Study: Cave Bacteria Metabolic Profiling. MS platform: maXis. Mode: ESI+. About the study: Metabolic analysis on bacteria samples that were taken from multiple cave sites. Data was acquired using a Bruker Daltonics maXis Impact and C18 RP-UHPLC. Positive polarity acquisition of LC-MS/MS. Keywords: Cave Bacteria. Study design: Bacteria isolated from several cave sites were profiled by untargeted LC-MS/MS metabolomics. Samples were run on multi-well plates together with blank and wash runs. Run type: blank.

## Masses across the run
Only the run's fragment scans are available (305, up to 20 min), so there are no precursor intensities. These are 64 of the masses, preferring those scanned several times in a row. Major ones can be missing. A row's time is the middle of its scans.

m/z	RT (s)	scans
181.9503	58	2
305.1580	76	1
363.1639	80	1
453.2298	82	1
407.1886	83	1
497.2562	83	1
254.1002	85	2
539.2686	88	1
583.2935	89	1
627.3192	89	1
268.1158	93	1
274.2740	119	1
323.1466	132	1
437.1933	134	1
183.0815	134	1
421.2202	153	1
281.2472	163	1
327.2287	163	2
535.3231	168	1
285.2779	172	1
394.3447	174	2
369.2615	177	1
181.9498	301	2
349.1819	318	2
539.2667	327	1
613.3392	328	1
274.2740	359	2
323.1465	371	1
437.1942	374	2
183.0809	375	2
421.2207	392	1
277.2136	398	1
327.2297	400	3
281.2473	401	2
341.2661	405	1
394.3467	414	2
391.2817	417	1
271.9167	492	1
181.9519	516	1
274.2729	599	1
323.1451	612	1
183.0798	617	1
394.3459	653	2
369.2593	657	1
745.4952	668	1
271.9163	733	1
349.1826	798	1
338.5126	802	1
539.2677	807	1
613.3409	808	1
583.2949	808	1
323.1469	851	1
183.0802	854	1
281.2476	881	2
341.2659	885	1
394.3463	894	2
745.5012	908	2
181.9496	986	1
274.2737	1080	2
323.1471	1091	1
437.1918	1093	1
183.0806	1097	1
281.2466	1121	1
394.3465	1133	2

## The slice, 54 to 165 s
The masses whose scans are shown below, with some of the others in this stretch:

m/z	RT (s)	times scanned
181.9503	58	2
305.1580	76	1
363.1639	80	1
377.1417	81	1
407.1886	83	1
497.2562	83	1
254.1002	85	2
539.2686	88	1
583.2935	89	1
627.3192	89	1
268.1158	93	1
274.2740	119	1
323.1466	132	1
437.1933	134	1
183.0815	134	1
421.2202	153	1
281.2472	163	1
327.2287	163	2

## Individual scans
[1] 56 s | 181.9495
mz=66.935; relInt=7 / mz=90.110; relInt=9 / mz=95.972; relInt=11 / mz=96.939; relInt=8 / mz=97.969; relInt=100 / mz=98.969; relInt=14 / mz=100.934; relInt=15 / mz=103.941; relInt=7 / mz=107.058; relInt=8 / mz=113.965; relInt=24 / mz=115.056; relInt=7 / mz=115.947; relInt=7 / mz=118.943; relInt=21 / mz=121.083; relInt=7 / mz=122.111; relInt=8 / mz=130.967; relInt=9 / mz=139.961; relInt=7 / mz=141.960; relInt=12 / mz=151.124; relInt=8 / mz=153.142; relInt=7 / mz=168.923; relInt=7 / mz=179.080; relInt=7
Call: Likely inorganic or metal-containing ion. This scan alone may not settle the call. Estimated probability 0.78.

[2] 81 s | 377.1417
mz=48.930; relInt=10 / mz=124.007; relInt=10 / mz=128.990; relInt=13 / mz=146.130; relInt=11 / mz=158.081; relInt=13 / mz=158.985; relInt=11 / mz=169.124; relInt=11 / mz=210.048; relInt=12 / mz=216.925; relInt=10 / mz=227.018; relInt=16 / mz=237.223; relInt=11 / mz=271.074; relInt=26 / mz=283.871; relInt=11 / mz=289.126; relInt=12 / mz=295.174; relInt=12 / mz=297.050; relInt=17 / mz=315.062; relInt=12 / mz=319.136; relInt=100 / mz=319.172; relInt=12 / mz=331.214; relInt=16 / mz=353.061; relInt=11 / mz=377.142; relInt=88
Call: Fragments with one fitting formula: 169.124 C10H17O2+, 146.130 C6H16N3O+. Formula: undetermined. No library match.

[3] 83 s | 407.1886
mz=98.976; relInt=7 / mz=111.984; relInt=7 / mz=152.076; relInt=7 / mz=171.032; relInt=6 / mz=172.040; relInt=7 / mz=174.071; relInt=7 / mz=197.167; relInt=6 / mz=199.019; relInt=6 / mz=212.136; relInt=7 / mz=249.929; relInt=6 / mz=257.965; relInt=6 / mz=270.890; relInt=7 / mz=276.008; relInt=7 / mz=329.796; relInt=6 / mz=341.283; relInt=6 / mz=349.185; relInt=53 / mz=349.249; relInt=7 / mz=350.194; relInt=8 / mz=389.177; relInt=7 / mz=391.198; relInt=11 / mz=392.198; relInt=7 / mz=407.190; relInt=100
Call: Losses from the precursor: H2O to 389.177. Formula candidates: C20H25F2N4O3+, score 0.63. The first would be C20H24F2N4O3 as [M+H]+. Assuming C20H25F2N4O3+: assigned ions: 389.177 C20H23F2N4O2+, 349.185 C18H23F2N4O+, 197.167 C11H21N2O+, 111.984 CF2NO3+. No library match.

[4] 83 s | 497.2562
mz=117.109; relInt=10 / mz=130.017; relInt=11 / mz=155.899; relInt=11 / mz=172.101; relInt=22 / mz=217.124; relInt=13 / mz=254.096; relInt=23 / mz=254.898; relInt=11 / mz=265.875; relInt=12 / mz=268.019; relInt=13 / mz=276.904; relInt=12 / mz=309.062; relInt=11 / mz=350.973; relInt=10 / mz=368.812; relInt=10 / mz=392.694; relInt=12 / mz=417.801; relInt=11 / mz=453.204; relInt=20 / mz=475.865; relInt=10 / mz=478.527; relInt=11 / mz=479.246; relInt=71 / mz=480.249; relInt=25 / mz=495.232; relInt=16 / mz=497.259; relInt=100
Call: Losses from the precursor: H2O to 479.246. Formula candidates: C28H32F3N4O+, score 0.84. The first would be C28H31F3N4O as [M+H]+. Assuming C28H32F3N4O+: assigned product ions: 479.246 C28H30F3N4+, 217.124 C9H15F2N4+, 117.109 C7H14F+. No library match.

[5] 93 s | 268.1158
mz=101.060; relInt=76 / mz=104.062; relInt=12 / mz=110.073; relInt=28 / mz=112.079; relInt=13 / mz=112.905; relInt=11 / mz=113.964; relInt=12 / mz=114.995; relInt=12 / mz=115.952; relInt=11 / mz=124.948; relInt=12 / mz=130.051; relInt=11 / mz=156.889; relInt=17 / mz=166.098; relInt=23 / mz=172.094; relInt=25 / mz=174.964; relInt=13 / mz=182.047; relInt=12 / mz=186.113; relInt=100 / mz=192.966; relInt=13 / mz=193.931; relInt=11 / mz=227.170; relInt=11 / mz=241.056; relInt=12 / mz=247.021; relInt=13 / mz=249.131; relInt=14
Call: Formula candidates: C13H18NO5+, score 0.12. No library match.

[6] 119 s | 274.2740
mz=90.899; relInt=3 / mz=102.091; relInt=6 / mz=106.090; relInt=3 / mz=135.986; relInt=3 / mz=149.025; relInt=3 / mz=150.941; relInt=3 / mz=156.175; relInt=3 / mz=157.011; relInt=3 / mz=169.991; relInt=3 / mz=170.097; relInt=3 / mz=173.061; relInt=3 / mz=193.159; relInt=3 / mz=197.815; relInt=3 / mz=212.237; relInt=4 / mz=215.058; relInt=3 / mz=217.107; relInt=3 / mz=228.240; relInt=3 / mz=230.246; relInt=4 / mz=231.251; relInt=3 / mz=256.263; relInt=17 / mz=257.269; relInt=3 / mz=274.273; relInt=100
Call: Tentative composition C16H36NO2+.

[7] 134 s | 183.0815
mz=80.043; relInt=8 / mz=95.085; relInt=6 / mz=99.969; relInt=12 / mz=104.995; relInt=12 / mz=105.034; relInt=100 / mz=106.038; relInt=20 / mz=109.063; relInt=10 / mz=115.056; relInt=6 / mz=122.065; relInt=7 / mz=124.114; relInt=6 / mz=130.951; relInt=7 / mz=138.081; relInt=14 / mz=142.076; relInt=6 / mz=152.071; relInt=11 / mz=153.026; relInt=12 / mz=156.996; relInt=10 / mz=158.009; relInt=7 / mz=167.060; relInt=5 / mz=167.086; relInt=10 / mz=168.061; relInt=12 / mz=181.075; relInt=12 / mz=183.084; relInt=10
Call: The ion is C13H11O+. This scan alone may not settle the call.

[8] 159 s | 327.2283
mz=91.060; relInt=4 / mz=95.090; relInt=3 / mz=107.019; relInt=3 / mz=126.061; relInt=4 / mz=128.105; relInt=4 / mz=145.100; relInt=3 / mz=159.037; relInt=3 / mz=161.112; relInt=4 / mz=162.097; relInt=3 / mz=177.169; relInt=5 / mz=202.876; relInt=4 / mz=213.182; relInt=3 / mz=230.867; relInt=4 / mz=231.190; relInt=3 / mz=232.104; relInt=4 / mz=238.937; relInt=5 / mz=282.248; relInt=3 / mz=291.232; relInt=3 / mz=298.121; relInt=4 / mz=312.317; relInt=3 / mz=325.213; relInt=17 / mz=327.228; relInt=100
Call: Tentative composition C20H32NaO2+. This ion alone may not settle the call.

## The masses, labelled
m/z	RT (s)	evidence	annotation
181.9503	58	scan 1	probably an inorganic or metal-containing ion
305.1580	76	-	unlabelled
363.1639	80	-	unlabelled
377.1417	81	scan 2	unlabelled
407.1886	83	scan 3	unlabelled
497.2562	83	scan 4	unlabelled
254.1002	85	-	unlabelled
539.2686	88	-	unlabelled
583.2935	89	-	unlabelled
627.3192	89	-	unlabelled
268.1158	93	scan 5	unlabelled
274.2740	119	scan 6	tentatively C16H36NO2+
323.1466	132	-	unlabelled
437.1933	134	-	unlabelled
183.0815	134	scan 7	probably C13H11O+
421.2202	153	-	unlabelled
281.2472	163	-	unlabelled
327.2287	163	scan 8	tentatively C20H32NaO2+